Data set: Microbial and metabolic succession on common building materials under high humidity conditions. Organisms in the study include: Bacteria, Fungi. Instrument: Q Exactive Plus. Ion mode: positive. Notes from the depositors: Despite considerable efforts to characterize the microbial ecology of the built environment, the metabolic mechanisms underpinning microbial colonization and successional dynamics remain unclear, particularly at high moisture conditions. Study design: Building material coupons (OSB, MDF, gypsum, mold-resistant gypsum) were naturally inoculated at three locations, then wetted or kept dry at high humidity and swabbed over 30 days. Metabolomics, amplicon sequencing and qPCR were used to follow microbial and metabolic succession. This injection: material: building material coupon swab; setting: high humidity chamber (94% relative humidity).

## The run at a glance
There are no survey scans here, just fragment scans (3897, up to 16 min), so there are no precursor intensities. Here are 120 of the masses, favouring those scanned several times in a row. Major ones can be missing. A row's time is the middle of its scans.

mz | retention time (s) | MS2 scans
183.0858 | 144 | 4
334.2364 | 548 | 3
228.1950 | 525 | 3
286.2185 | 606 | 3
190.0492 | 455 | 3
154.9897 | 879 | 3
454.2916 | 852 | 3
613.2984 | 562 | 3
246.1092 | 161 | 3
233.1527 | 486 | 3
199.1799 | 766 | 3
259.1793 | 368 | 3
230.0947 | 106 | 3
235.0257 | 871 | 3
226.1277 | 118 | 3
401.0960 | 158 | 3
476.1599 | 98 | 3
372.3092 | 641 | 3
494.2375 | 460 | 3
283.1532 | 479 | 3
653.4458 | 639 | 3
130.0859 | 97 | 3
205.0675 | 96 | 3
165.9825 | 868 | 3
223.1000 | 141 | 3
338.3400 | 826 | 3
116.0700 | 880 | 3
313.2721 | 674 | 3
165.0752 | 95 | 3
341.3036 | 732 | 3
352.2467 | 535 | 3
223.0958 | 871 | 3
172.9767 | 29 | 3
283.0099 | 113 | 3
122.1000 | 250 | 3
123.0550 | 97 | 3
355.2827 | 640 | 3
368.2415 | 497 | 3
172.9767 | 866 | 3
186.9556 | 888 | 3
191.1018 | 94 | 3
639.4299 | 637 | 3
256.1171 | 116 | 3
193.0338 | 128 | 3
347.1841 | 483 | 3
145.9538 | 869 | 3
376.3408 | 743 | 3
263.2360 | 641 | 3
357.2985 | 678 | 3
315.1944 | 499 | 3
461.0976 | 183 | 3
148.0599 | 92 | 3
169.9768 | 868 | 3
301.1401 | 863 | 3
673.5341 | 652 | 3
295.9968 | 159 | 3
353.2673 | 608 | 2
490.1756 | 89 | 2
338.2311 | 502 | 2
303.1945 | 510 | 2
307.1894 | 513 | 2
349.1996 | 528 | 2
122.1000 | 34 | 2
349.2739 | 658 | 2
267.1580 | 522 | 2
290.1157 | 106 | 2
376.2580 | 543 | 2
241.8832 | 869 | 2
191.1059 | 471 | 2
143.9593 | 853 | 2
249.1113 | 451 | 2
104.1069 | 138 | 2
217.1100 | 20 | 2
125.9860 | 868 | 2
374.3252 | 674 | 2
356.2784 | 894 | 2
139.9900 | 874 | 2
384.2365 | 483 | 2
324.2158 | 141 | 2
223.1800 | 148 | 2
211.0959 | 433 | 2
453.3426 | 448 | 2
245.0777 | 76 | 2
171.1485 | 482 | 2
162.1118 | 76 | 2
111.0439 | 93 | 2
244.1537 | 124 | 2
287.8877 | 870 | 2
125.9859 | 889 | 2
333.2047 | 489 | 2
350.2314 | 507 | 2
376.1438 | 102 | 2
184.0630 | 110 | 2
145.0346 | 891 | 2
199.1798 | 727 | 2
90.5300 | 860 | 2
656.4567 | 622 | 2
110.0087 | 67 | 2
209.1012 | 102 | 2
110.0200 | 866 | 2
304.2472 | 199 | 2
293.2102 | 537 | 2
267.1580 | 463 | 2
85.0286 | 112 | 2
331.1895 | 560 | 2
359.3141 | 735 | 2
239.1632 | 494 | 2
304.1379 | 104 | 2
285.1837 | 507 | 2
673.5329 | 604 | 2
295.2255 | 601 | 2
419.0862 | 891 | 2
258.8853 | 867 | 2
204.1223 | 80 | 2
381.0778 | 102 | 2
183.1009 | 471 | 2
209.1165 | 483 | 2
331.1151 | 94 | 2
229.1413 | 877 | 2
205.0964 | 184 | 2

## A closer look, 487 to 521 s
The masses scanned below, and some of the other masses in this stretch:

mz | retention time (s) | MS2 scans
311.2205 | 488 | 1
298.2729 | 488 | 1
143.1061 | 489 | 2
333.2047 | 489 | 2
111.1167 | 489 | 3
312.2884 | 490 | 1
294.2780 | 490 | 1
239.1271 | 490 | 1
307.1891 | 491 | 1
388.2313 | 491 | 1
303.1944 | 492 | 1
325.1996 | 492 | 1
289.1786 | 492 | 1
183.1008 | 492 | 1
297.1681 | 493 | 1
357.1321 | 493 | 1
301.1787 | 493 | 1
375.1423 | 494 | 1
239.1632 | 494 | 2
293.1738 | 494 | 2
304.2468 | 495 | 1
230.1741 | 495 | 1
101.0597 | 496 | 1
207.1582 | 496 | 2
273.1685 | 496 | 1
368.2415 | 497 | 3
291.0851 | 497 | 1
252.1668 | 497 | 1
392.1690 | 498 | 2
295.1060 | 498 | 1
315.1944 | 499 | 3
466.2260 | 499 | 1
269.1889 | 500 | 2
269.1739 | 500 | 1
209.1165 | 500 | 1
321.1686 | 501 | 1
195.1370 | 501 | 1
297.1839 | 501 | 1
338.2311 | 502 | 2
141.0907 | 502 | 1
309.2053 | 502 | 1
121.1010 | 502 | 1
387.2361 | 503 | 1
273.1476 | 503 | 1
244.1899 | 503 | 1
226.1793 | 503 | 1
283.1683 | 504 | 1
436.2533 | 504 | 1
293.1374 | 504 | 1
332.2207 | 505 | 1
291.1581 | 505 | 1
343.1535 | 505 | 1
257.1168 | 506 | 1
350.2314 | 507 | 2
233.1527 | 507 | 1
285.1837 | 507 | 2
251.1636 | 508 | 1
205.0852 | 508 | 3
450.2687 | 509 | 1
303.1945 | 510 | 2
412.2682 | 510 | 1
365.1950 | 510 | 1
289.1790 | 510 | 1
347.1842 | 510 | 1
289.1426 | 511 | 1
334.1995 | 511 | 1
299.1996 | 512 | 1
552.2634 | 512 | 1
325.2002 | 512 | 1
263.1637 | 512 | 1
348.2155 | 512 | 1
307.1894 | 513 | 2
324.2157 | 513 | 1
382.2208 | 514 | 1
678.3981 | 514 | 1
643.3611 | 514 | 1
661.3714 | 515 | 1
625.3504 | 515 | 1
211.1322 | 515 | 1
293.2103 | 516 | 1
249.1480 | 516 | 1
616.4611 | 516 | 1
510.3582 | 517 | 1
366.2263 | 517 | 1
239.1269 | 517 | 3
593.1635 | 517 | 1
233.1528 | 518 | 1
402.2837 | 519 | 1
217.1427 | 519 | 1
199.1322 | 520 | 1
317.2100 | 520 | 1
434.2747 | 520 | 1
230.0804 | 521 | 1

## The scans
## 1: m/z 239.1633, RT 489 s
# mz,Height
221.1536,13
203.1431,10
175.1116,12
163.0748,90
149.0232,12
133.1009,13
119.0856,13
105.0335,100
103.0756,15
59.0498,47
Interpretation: Composition C14H23O3+; not identified further. Confidence 0.99.
Peaks: m/z 59.0498 C3H7O+; m/z 103.0756 C5H11O2+; m/z 105.0335 C7H5O+; m/z 119.0856 C9H11+; m/z 133.1009 C10H13+; m/z 175.1116 C12H15O+; m/z 203.1431 C14H19O+ (2 H2O lost); m/z 221.1536 C14H21O2+ (H2O lost)

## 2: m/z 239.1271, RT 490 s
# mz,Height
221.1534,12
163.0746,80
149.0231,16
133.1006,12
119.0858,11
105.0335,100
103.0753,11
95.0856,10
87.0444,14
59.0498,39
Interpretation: Ion C13H19O4+, likely [M+H]+ of C13H18O4; structure open. Confidence 0.93.
Peaks: m/z 59.0498 C3H7O+; m/z 87.0444 C4H7O2+; m/z 95.0856 C7H11+; m/z 103.0753 C5H11O2+; m/z 105.0335 C7H5O+; m/z 119.0858 C9H11+; m/z 133.1006 C10H13+; m/z 163.0746 C10H11O2+ (C3H8O2 lost)
Structure candidates for C13H18O4 [M+H]+, most likely first: 14% 2-[2-(2-methoxyethoxy)ethoxy]-1-phenylethanone, COCCOCCOCC(=O)c1ccccc1; 9% 1-(2-hydroxypropoxy)propan-2-yl benzoate, CC(O)COCC(C)OC(=O)c1ccccc1; 77% other

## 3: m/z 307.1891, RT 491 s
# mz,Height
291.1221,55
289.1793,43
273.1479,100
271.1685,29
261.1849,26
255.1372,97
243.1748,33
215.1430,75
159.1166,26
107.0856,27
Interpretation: Composition C18H27O4+; not identified further. Confidence 0.98.
Peaks: m/z 107.0856 C8H11+; m/z 159.1166 C12H15+; m/z 215.1430 C15H19O+ (C3H8O3 lost); m/z 243.1748 C17H23O+ (CH2O2 + H2O lost); m/z 255.1372 C17H19O2+; m/z 261.1849 C17H25O2+ (CH2O2 lost); m/z 271.1685 C18H23O2+ (2 H2O lost); m/z 273.1479 C17H21O3+; m/z 289.1793 C18H25O3+ (H2O lost)

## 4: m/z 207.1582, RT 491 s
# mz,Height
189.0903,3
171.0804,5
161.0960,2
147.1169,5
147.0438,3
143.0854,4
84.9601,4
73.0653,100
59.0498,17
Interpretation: Ion C10H23O4+, likely [M+H]+ of C10H22O4; structure open. Confidence 0.96. Likely class: Organooxygen compounds.
Peaks: m/z 59.0498 C3H7O+; m/z 73.0653 C4H9O+
Structure candidates for C10H22O4 [M+H]+, most likely first: 44% COCC(C)OCC(C)OCC(C)O; 4% 2-[2-(2-methoxypropoxy)propoxy]propan-1-ol, COC(C)COC(C)COC(C)CO; 52% other

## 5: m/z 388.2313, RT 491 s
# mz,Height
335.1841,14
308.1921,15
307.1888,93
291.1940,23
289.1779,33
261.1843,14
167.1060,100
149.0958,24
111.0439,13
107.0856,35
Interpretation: Ion C19H34NO7+, likely [M+NH4]+ of C19H30O7; structure open. Confidence 0.90.
Peaks: m/z 107.0856 C8H11+; m/z 111.0439 C6H7O2+; m/z 149.0958 C10H13O+; m/z 167.1060 C10H15O2+; m/z 261.1843 C17H25O2+; m/z 291.1940 C18H27O3+; m/z 307.1888 C18H27O4+; m/z 335.1841 C19H27O5+ (2 H2O + NH3 lost)

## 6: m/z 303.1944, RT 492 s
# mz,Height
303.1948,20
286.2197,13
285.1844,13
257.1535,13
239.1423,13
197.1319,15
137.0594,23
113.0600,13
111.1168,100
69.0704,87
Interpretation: Composition C19H27O3+; not identified further. Confidence 0.99.
Peaks: m/z 69.0704 C5H9+; m/z 111.1168 C8H15+; m/z 113.0600 C6H9O2+; m/z 137.0594 C8H9O2+; m/z 197.1319 C15H17+; m/z 239.1423 C17H19O+; m/z 257.1535 C17H21O2+ (C2H6O lost); m/z 285.1844 C19H25O2+ (H2O lost); m/z 303.1948 C19H27O3+ precursor

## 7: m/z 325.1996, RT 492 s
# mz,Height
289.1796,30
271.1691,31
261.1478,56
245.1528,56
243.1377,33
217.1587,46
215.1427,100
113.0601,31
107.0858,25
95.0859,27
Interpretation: Composition C18H29O5+; not identified further. Confidence 0.95.
Peaks: m/z 95.0859 C7H11+; m/z 107.0858 C8H11+; m/z 113.0601 C6H9O2+; m/z 215.1427 C15H19O+; m/z 217.1587 C15H21O+; m/z 243.1377 C16H19O2+; m/z 245.1528 C16H21O2+; m/z 261.1478 C16H21O3+; m/z 271.1691 C18H23O2+ (3 H2O lost); m/z 289.1796 C18H25O3+ (2 H2O lost)

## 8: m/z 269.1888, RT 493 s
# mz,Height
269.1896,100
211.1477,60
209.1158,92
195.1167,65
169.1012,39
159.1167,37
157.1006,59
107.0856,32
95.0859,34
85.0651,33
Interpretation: Composition C19H25O+; not identified further. Confidence 1.00.
Peaks: m/z 85.0651 C5H9O+; m/z 95.0859 C7H11+; m/z 107.0856 C8H11+; m/z 157.1006 C12H13+; m/z 159.1167 C12H15+; m/z 169.1012 C13H13+; m/z 195.1167 C15H15+ (C4H10O lost); m/z 211.1477 C16H19+ (C3H6O lost); m/z 269.1896 C19H25O+ precursor

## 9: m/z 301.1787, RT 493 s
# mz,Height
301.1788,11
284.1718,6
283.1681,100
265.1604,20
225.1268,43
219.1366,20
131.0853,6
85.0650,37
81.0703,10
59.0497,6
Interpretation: Composition C19H25O3+; not identified further. Confidence 1.00.
Peaks: m/z 59.0497 C3H7O+; m/z 81.0703 C6H9+; m/z 85.0650 C5H9O+; m/z 131.0853 C10H11+; m/z 225.1268 C16H17O+ (C3H8O2 lost); m/z 283.1681 C19H23O2+ (H2O lost); m/z 301.1788 C19H25O3+ precursor

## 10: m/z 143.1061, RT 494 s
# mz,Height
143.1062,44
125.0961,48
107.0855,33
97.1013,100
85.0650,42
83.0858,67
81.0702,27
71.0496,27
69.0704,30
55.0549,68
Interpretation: Ion C8H15O2+, likely [M+H]+ of C8H14O2; structure open. Confidence 0.95.
Peaks: m/z 55.0549 C4H7+ (C4H8O2 lost); m/z 69.0704 C5H9+ (C3H6O2 lost); m/z 71.0496 C4H7O+ (C4H8O lost); m/z 81.0702 C6H9+ (C2H6O2 lost); m/z 83.0858 C6H11+ (C2H4O2 lost); m/z 85.0650 C5H9O+ (C3H6O lost); m/z 97.1013 C7H13+ (CH2O2 lost); m/z 107.0855 C8H11+ (2 H2O lost); m/z 125.0961 C8H13O+ (H2O lost); m/z 143.1062 C8H15O2+ precursor
Structure candidates for C8H14O2 [M+H]+, most likely first: 14% CCCC1CCCC(=O)O1; 7% Cyclohexyl acetate, CC(=O)OC1CCCCC1; 3% hex-2-enyl acetate, CCCC=CCOC(C)=O; 76% other

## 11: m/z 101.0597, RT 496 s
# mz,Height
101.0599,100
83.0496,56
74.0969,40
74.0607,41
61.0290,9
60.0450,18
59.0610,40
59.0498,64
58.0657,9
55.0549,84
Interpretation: Ion C5H9O2+, likely [M+H]+ of C5H8O2; structure open. Confidence 0.95.
Peaks: m/z 55.0549 C4H7+ (CH2O2 lost); m/z 59.0498 C3H7O+ (C2H2O lost); m/z 61.0290 C2H5O2+ (C3H4 lost); m/z 83.0496 C5H7O+ (H2O lost); m/z 101.0599 C5H9O2+ precursor
Structure candidates for C5H8O2 [M+H]+, most likely first: 18% Acetylacetone, CC(=O)CC(C)=O; 10% 4-Oxopentanal, CC(=O)CCC=O; 9% Glutaraldehyde, O=CCCCC=O; 63% other

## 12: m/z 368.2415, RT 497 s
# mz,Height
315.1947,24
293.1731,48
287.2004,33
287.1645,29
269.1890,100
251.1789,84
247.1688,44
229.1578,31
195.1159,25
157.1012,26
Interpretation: Ion C20H34NO5+, likely [M+NH4]+ of C20H30O5; structure open. Confidence 0.93.
Peaks: m/z 157.1012 C12H13+; m/z 195.1159 C15H15+; m/z 247.1688 C16H23O2+; m/z 251.1789 C19H23+; m/z 269.1890 C19H25O+; m/z 287.1645 C18H23O3+; m/z 287.2004 C19H27O2+; m/z 293.1731 C17H25O4+ (C3H9NO lost); m/z 315.1947 C20H27O3+ (2 H2O + NH3 lost)

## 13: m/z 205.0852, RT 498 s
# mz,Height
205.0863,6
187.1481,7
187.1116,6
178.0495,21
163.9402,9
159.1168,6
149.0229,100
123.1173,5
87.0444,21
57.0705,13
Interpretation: Composition C12H13O3+; not identified further. Confidence 1.00.
Peaks: m/z 57.0705 C4H9+; m/z 87.0444 C4H7O2+; m/z 149.0229 C8H5O3+ (C4H8 lost); m/z 205.0863 C12H13O3+ precursor

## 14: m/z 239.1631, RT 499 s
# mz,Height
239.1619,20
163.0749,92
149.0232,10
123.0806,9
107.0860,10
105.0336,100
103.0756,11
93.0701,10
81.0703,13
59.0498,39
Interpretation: Ion formula probably C14H23O3+. Confidence 0.83.
Peaks: m/z 59.0498 C3H7O+; m/z 81.0703 C6H9+; m/z 93.0701 C7H9+; m/z 103.0756 C5H11O2+; m/z 105.0336 C7H5O+; m/z 107.0860 C8H11+; m/z 123.0806 C8H11O+; m/z 239.1619 C14H23O3+ precursor

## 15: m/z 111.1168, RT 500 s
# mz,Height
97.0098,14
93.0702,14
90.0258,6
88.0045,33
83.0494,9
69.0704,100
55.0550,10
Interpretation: Composition C8H15+; not identified further. Confidence 1.00.
Peaks: m/z 55.0550 C4H7+ (C4H8 lost); m/z 69.0704 C5H9+ (C3H6 lost)

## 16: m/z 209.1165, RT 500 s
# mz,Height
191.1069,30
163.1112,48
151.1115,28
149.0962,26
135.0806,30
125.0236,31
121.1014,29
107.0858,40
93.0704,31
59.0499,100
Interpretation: Composition C12H17O3+; not identified further. Possibly formed in the source. Confidence 1.00.
Peaks: m/z 59.0499 C3H7O+; m/z 93.0704 C7H9+; m/z 107.0858 C8H11+; m/z 121.1014 C9H13+ (C3H4O3 lost); m/z 125.0236 C6H5O3+ (C6H12 lost); m/z 135.0806 C9H11O+ (C3H6O2 lost); m/z 149.0962 C10H13O+ (C2H4O2 lost); m/z 151.1115 C10H15O+ (C2H2O2 lost); m/z 163.1112 C11H15O+ (CH2O2 lost); m/z 191.1069 C12H15O2+ (H2O lost)

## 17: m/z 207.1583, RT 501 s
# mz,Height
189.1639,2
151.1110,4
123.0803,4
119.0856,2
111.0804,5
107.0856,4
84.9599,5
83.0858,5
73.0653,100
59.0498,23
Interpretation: Ion C10H23O4+, likely [M+H]+ of C10H22O4; structure open. Confidence 0.96. Likely class: Organooxygen compounds.
Peaks: m/z 59.0498 C3H7O+; m/z 73.0653 C4H9O+; m/z 83.0858 C6H11+; m/z 111.0804 C7H11O+; m/z 123.0803 C8H11O+
Structure candidates for C10H22O4 [M+H]+, most likely first: 44% COCC(C)OCC(C)OCC(C)O; 4% 2-[2-(2-methoxypropoxy)propoxy]propan-1-ol, COC(C)COC(C)COC(C)CO; 52% other

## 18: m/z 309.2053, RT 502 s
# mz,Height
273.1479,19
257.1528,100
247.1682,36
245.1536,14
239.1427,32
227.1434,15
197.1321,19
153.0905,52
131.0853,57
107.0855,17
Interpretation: Composition C18H29O4+; not identified further. Confidence 0.93.
Peaks: m/z 107.0855 C8H11+; m/z 131.0853 C10H11+; m/z 153.0905 C9H13O2+; m/z 197.1321 C15H17+; m/z 227.1434 C16H19O+; m/z 239.1427 C17H19O+; m/z 245.1536 C16H21O2+; m/z 247.1682 C16H23O2+ (C2H6O2 lost); m/z 257.1528 C17H21O2+

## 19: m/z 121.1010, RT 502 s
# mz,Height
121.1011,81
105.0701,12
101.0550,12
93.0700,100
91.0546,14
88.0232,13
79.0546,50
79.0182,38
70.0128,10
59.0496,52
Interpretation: Composition C9H13+; not identified further. Confidence 0.97.
Peaks: m/z 79.0546 C6H7+ (C3H6 lost); m/z 91.0546 C7H7+ (C2H6 lost); m/z 93.0700 C7H9+ (C2H4 lost); m/z 105.0701 C8H9+ (CH4 lost); m/z 121.1011 C9H13+ precursor

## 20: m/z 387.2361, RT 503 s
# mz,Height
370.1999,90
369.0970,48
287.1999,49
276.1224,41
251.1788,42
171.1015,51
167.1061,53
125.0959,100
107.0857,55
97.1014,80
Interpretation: Ion formula probably C20H35O7+. Confidence 0.83.
Peaks: m/z 97.1014 C7H13+; m/z 107.0857 C8H11+; m/z 125.0959 C8H13O+; m/z 167.1061 C10H15O2+; m/z 171.1015 C9H15O3+; m/z 251.1788 C19H23+; m/z 287.1999 C19H27O2+

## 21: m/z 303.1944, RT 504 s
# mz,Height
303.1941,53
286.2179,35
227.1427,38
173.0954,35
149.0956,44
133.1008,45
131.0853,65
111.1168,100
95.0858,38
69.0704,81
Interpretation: Composition C19H27O3+; not identified further. Confidence 1.00.
Peaks: m/z 69.0704 C5H9+; m/z 95.0858 C7H11+; m/z 111.1168 C8H15+; m/z 131.0853 C10H11+; m/z 133.1008 C10H13+; m/z 149.0956 C10H13O+; m/z 173.0954 C12H13O+; m/z 227.1427 C16H19O+ (C3H8O2 lost); m/z 303.1941 C19H27O3+ precursor

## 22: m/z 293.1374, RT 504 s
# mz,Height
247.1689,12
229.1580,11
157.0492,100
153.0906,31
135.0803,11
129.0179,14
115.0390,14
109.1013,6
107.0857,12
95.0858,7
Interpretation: Composition C16H21O5+; not identified further. Confidence 0.94.
Peaks: m/z 95.0858 C7H11+; m/z 107.0857 C8H11+; m/z 109.1013 C8H13+; m/z 115.0390 C5H7O3+; m/z 129.0179 C5H5O4+; m/z 135.0803 C9H11O+; m/z 153.0906 C9H13O2+; m/z 157.0492 C7H9O4+

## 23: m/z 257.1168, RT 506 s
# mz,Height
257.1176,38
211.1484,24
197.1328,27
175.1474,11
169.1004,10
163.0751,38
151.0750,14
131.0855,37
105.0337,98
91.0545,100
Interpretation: Ion C16H17O3+, likely [M+H]+ of C16H16O3; structure open. Confidence 0.82.
Peaks: m/z 91.0545 C7H7+; m/z 105.0337 C7H5O+; m/z 131.0855 C10H11+; m/z 151.0750 C9H11O2+; m/z 163.0751 C10H11O2+ (C6H6O lost); m/z 169.1004 C13H13+ (C3H4O3 lost); m/z 257.1176 C16H17O3+ precursor
Structure candidates for C16H16O3 [M+H]+, most likely first: 38% 2-(3,4-dimethoxyphenyl)-1-phenylethanone, COc1ccc(CC(=O)c2ccccc2)cc1OC; 62% other

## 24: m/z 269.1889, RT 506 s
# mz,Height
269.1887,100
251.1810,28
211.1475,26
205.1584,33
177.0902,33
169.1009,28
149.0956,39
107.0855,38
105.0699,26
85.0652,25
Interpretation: Composition C19H25O+; not identified further. Confidence 0.98.
Peaks: m/z 85.0652 C5H9O+; m/z 105.0699 C8H9+; m/z 107.0855 C8H11+; m/z 149.0956 C10H13O+; m/z 169.1009 C13H13+; m/z 205.1584 C14H21O+ (C5H4 lost); m/z 211.1475 C16H19+ (C3H6O lost); m/z 269.1887 C19H25O+ precursor

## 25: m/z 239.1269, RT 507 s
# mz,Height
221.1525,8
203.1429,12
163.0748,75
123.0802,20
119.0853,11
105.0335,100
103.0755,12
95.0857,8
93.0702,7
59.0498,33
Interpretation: Ion C13H19O4+, likely [M+H]+ of C13H18O4; structure open. Confidence 0.95. Likely class: Benzene and substituted derivatives.
Peaks: m/z 59.0498 C3H7O+; m/z 93.0702 C7H9+; m/z 95.0857 C7H11+; m/z 103.0755 C5H11O2+; m/z 105.0335 C7H5O+; m/z 119.0853 C9H11+; m/z 123.0802 C8H11O+; m/z 163.0748 C10H11O2+ (C3H8O2 lost)
Structure candidates for C13H18O4 [M+H]+, most likely first: 10% 1-(2-hydroxypropoxy)propan-2-yl benzoate, CC(O)COCC(C)OC(=O)c1ccccc1; 90% other

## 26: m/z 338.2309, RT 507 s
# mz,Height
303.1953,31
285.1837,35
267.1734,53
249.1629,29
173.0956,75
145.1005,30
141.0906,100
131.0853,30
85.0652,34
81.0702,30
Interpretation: Ion formula probably C19H32NO4+. Confidence 0.76.
Peaks: m/z 81.0702 C6H9+; m/z 85.0652 C5H9O+; m/z 131.0853 C10H11+; m/z 141.0906 C8H13O2+; m/z 145.1005 C11H13+; m/z 173.0956 C12H13O+; m/z 249.1629 C19H21+; m/z 267.1734 C19H23O+; m/z 285.1837 C19H25O2+ (2 H2O + NH3 lost); m/z 303.1953 C19H27O3+ (H2O + NH3 lost)

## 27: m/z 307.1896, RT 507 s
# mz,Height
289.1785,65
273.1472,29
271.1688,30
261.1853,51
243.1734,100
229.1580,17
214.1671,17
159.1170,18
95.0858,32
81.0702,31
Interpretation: Composition C18H27O4+; not identified further. Confidence 0.99.
Peaks: m/z 81.0702 C6H9+; m/z 95.0858 C7H11+; m/z 159.1170 C12H15+; m/z 229.1580 C16H21O+ (C2H6O3 lost); m/z 243.1734 C17H23O+ (CH2O2 + H2O lost); m/z 261.1853 C17H25O2+ (CH2O2 lost); m/z 271.1688 C18H23O2+ (2 H2O lost); m/z 273.1472 C17H21O3+; m/z 289.1785 C18H25O3+ (H2O lost)

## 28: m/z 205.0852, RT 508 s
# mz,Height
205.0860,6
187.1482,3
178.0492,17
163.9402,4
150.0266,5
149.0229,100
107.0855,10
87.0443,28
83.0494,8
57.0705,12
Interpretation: Composition C12H13O3+; not identified further. Confidence 1.00.
Peaks: m/z 57.0705 C4H9+; m/z 83.0494 C5H7O+; m/z 87.0443 C4H7O2+; m/z 107.0855 C8H11+ (C4H2O3 lost); m/z 149.0229 C8H5O3+ (C4H8 lost); m/z 205.0860 C12H13O3+ precursor

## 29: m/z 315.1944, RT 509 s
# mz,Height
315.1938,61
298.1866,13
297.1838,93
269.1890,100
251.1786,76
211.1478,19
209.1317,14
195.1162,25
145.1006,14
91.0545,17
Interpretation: This mass peaks at the same time as that of scan 12, and together they fit one molecule, C20H30O5, as [M+NH4]+ there and [M+H-2H2O]+ here. That would make the ion C20H27O3+.
Peaks: m/z 91.0545 C7H7+; m/z 145.1006 C11H13+; m/z 195.1162 C15H15+; m/z 209.1317 C16H17+; m/z 211.1478 C16H19+; m/z 251.1786 C19H23+ (CH2O2 + H2O lost); m/z 269.1890 C19H25O+ (CH2O2 lost); m/z 297.1838 C20H25O2+ (H2O lost); m/z 315.1938 C20H27O3+ precursor

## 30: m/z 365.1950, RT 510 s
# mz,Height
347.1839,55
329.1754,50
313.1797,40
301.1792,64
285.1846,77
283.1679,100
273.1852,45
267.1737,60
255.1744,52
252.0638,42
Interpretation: Ion C20H29O6+, likely [M+H]+ of C20H28O6; structure open. Confidence 0.88.
Peaks: m/z 252.0638 C12H12O6+•; m/z 255.1744 C18H23O+; m/z 267.1737 C19H23O+; m/z 273.1852 C18H25O2+ (C2H4O4 lost); m/z 283.1679 C19H23O2+; m/z 285.1846 C19H25O2+ (CH4O4 lost); m/z 301.1792 C19H25O3+ (CH2O2 + H2O lost); m/z 329.1754 C20H25O4+ (2 H2O lost); m/z 347.1839 C20H27O5+ (H2O lost)

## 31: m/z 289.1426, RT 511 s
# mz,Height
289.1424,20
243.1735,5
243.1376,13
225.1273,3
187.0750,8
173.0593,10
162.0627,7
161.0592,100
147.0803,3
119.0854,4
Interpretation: Composition C17H21O4+; not identified further. Confidence 1.00. Likely class: Prenol lipids.
Peaks: m/z 119.0854 C9H11+; m/z 161.0592 C10H9O2+; m/z 173.0593 C11H9O2+; m/z 187.0750 C12H11O2+; m/z 243.1376 C16H19O2+ (CH2O2 lost); m/z 289.1424 C17H21O4+ precursor

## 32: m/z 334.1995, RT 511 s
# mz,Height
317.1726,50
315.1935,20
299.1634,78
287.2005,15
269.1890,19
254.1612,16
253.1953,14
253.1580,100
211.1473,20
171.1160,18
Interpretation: Ion C19H28NO4+, likely [M+NH4]+ of C19H24O4; structure open. Confidence 0.93.
Peaks: m/z 171.1160 C13H15+; m/z 211.1473 C16H19+; m/z 253.1580 C18H21O+; m/z 299.1634 C19H23O3+ (H2O + NH3 lost)
Structure candidates for C19H24O4 [M+NH4]+, most likely first: 35% CC(=O)c1ccc2c(c1)C(O)CC1C(C)(C(=O)O)CCCC21C; 65% other

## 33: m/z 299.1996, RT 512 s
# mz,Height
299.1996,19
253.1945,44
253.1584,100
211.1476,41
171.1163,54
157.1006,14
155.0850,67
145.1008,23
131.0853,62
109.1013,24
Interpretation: Composition C20H27O2+; not identified further. Confidence 1.00.
Peaks: m/z 109.1013 C8H13+; m/z 131.0853 C10H11+; m/z 145.1008 C11H13+; m/z 155.0850 C12H11+; m/z 157.1006 C12H13+; m/z 171.1163 C13H15+; m/z 211.1476 C16H19+ (C4H8O2 lost); m/z 253.1584 C18H21O+ (C2H6O lost); m/z 253.1945 C19H25+ (CH2O2 lost); m/z 299.1996 C20H27O2+ precursor

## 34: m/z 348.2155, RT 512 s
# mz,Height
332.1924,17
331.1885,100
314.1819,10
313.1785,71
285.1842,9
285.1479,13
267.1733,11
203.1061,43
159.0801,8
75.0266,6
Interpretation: Ion C20H30NO4+, likely [M+NH4]+ of C20H26O4; structure open. Confidence 0.97. Likely class: Prenol lipids.
Peaks: m/z 159.0801 C11H11O+; m/z 203.1061 C13H15O2+; m/z 267.1733 C19H23O+; m/z 285.1479 C18H21O3+; m/z 285.1842 C19H25O2+ (CH5NO2 lost); m/z 313.1785 C20H25O3+ (H2O + NH3 lost); m/z 331.1885 C20H27O4+ (NH3 lost)
Structure candidates for C20H26O4 [M+NH4]+, most likely first: 17% 15-Hydroxy-7-oxodehydroabietic acid, CC(C)(O)c1ccc2c(c1)C(=O)CC1C(C)(C(=O)O)CCCC21C; 83% other

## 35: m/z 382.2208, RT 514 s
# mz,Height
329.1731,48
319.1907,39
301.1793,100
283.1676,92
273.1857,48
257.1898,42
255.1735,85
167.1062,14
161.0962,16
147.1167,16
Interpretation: Ion C20H32NO6+, likely [M+NH4]+ of C20H28O6; structure open. Confidence 0.99.
Peaks: m/z 147.1167 C11H15+; m/z 161.0962 C11H13O+; m/z 167.1062 C10H15O2+; m/z 255.1735 C18H23O+; m/z 257.1898 C18H25O+; m/z 273.1857 C18H25O2+; m/z 301.1793 C19H25O3+; m/z 319.1907 C19H27O4+ (CH5NO2 lost); m/z 329.1731 C20H25O4+ (2 H2O + NH3 lost)
Structure candidates for C20H28O6 [M+NH4]+, most likely first: 9% C=C1CC2(C=O)CC1(O)CCC2C1(C)CCCC(C)(C(=O)O)C1C(=O)O; 4% C=C1CCC2C(C)(C(=O)O)CCCC2(C)C1CCC(=CC(=O)O)C(=O)O; 87% other

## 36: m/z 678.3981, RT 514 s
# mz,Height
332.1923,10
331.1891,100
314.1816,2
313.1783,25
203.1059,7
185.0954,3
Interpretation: Appears at about the same time as scan 34, and together they fit one molecule, C20H26O4, as [M+NH4]+ there and [2M+NH4]+ here. Tentatively 15-Hydroxy-7-oxodehydroabietic acid, CC(C)(O)c1ccc2c(c1)C(=O)CC1C(C)(C(=O)O)CCCC21C or a related isomer (C20H26O4, [2M+NH4]+). This ion alone may not settle the call. Confidence 0.63.
Peaks: m/z 203.1059 C13H15O2+; m/z 313.1783 C20H25O3+; m/z 331.1891 C20H27O4+

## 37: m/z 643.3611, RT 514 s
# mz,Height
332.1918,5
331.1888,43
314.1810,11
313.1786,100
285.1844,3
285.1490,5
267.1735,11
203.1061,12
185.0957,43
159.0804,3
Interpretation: Composition C40H51O7+; not identified further. This ion alone may not settle the call. Confidence 0.95.
Peaks: m/z 185.0957 C13H13O+; m/z 203.1061 C13H15O2+; m/z 267.1735 C19H23O+; m/z 285.1490 C18H21O3+; m/z 313.1786 C20H25O3+; m/z 331.1888 C20H27O4+

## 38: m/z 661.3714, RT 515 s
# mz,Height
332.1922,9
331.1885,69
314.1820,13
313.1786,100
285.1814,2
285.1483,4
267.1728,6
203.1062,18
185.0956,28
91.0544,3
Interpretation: Elutes with scan 36, and the two masses fit one molecule, C20H26O4, as [2M+NH4]+ there and [2M+H]+ here. That would make the ion C40H53O8+.
Peaks: m/z 185.0956 C13H13O+; m/z 203.1062 C13H15O2+; m/z 267.1728 C19H23O+; m/z 285.1483 C18H21O3+; m/z 313.1786 C20H25O3+; m/z 331.1885 C20H27O4+

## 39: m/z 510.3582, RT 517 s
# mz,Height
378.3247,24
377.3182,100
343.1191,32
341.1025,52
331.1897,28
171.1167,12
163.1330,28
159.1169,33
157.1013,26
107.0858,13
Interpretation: Ion formula probably C32H48NO4+. A better scan would help confirm this. Confidence 0.76.
Peaks: m/z 107.0858 C8H11+; m/z 157.1013 C12H13+; m/z 159.1169 C12H15+; m/z 163.1330 C8H19O3+; m/z 171.1167 C13H15+; m/z 331.1897 C20H27O4+; m/z 377.3182 C28H41+

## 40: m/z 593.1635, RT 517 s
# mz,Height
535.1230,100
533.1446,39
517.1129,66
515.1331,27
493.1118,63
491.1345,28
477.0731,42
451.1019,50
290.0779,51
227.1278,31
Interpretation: Ion C31H29O12+, likely [M+H]+ of C31H28O12; structure open. Confidence 0.98. Likely class: Naphthopyrans.
Peaks: m/z 227.1278 C12H19O4+; m/z 290.0779 C15H14O6+•; m/z 451.1019 C24H19O9+; m/z 491.1345 C27H23O9+; m/z 493.1118 C26H21O10+; m/z 515.1331 C29H23O9+ (C2H6O3 lost); m/z 517.1129 C28H21O10+ (C3H8O2 lost); m/z 533.1446 C29H25O10+ (C2H4O2 lost); m/z 535.1230 C28H23O11+ (C3H6O lost)
Structure candidates for C31H28O12 [M+H]+, most likely first: 43% aurasperone C, COc1cc(OC)c2c(O)c3c(c(-c4c(O)cc5cc6c(c(O)c5c4OC)C(=O)CC(C)(O)O6)c2c1)OC(C)(O)CC3=O; 57% other

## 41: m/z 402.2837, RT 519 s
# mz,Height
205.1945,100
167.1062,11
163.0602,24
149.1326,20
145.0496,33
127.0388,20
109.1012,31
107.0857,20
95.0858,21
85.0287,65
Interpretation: Ion C21H40NO6+, likely [M+NH4]+ of C21H36O6; structure open. Confidence 0.98. Likely class: Prenol lipids.
Peaks: m/z 85.0287 C4H5O2+; m/z 95.0858 C7H11+; m/z 107.0857 C8H11+; m/z 109.1012 C8H13+; m/z 127.0388 C6H7O3+; m/z 145.0496 C6H9O4+; m/z 149.1326 C11H17+; m/z 163.0602 C6H11O5+; m/z 167.1062 C10H15O2+; m/z 205.1945 C15H25+

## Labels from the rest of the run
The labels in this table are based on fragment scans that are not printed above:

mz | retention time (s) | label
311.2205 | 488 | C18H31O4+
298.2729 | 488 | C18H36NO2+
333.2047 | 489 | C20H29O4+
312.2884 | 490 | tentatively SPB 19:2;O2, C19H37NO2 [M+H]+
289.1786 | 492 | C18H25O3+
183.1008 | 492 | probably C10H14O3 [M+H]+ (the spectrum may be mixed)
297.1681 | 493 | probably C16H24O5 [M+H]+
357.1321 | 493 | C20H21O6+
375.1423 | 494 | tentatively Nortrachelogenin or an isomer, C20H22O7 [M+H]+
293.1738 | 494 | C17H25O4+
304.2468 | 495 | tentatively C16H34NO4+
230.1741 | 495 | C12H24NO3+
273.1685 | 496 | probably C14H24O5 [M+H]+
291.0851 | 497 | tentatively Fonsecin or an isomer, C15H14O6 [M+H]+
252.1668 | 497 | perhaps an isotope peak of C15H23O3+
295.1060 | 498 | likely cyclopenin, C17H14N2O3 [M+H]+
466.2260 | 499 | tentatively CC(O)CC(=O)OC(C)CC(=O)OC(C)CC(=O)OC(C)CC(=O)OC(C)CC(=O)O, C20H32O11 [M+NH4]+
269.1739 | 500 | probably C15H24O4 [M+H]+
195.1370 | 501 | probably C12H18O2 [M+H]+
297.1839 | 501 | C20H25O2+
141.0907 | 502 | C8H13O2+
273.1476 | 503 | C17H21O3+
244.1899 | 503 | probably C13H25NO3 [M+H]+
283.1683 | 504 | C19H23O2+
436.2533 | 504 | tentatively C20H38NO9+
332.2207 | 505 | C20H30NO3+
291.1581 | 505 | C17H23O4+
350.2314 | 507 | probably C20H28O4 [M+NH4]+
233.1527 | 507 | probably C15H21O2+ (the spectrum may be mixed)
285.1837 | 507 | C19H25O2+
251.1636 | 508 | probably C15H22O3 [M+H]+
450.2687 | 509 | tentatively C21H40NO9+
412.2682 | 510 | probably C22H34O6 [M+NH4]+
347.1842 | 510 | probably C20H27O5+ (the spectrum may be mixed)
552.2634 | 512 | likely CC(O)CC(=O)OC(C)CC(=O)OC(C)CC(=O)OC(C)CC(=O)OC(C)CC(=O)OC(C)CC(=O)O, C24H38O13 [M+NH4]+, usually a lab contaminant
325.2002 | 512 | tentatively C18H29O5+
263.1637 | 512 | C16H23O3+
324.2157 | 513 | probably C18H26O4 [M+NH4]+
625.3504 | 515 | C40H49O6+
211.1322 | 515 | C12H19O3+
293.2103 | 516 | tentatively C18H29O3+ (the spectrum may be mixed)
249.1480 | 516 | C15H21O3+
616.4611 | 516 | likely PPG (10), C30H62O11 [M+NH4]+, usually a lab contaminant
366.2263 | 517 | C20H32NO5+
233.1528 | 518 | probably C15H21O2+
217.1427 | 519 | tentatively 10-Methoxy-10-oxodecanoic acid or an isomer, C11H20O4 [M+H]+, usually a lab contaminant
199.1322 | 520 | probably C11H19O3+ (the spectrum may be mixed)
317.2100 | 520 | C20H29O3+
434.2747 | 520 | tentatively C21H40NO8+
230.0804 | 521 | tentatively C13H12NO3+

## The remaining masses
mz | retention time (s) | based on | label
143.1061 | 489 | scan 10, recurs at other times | probably C8H14O2 [M+H]+ (perhaps background, or a peak's tail)
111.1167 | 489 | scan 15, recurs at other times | C8H15+ (perhaps background, or a peak's tail)
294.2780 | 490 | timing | probably [M+H-H2O]+ of the molecule that gives 312.2884 (tentatively SPB 19:2;O2)
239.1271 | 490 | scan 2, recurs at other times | probably C13H18O4 [M+H]+ (perhaps background, or a peak's tail)
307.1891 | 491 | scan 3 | C18H27O4+
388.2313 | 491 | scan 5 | probably C19H30O7 [M+NH4]+
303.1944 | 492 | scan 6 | C19H27O3+
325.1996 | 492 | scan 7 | C18H29O5+
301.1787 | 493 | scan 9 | C19H25O3+
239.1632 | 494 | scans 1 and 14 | C14H23O3+
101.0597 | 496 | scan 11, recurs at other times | probably C5H8O2 [M+H]+ (perhaps background, or a peak's tail)
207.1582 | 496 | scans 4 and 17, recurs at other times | probably C10H22O4 [M+H]+ (perhaps background, or a peak's tail)
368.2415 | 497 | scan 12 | probably C20H30O5 [M+NH4]+
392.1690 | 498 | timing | probably [M+NH4]+ of the molecule that gives 375.1423 (tentatively Nortrachelogenin or an isomer)
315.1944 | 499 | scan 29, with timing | probably [M+H-2H2O]+ of the molecule that gives 368.2415 (C20H30O5)
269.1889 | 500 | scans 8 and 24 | C19H25O+
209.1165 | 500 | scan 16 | C12H17O3+
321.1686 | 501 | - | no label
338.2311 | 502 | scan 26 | tentatively C19H32NO4+
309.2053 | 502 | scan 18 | C18H29O4+
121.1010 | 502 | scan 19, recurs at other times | C9H13+ (perhaps background, or a peak's tail)
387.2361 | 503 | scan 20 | tentatively C20H35O7+
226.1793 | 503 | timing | probably [M+H-H2O]+ of the molecule that gives 244.1899 (C13H25NO3)
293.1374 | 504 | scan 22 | C16H21O5+
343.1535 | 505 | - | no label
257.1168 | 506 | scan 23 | probably C16H16O3 [M+H]+
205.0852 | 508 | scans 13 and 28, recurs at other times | C12H13O3+ (perhaps background, or a peak's tail)
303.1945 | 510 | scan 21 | C19H27O3+
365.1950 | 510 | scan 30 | probably C20H28O6 [M+H]+
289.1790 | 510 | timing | probably [M+H-H2O]+ of the molecule that gives 324.2157 (C18H26O4)
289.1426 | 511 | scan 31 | C17H21O4+
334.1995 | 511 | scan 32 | probably C19H24O4 [M+NH4]+
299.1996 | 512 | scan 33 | C20H27O2+
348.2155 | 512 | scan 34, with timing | probably [M+NH4]+ of the molecule that gives 678.3981 (tentatively 15-Hydroxy-7-oxodehydroabietic acid or an isomer)
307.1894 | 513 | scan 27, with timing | probably [M+H]+ of the molecule that gives 324.2157 (C18H26O4)
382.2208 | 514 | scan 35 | probably C20H28O6 [M+NH4]+
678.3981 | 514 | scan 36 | tentatively 15-Hydroxy-7-oxodehydroabietic acid or an isomer, C20H26O4 [2M+NH4]+
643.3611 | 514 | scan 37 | probably C40H51O7+
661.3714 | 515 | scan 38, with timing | probably [2M+H]+ of the molecule that gives 678.3981 (tentatively 15-Hydroxy-7-oxodehydroabietic acid or an isomer)
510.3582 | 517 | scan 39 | tentatively C32H48NO4+
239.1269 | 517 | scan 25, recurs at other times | probably C13H18O4 [M+H]+ (perhaps background, or a peak's tail)
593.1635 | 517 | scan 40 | probably C31H28O12 [M+H]+
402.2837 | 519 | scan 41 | probably C21H36O6 [M+NH4]+

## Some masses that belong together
- At 490 s, 2 masses probably come from one molecule, tentatively SPB 19:2;O2 (C19H37NO2): 312.2884 [M+H]+ and 294.2780 [M+H-H2O]+.
- At 494 s, 2 masses probably come from one molecule, tentatively Nortrachelogenin or an isomer (C20H22O7): 375.1423 [M+H]+ and 392.1690 [M+NH4]+.
- At 497 s, 2 masses probably come from one molecule, C20H30O5: 368.2415 [M+NH4]+ and 315.1944 [M+H-2H2O]+.
- At 503 s, 2 masses probably come from one molecule, C13H25NO3: 244.1899 [M+H]+ and 226.1793 [M+H-H2O]+.
- At 513 s, 3 masses probably come from one molecule, C18H26O4: 324.2157 [M+NH4]+, 307.1894 [M+H]+ and 289.1790 [M+H-H2O]+.
- At 514 s, 3 masses probably come from one molecule, tentatively 15-Hydroxy-7-oxodehydroabietic acid or an isomer (C20H26O4): 678.3981 [2M+NH4]+, 348.2155 [M+NH4]+ and 661.3714 [2M+H]+.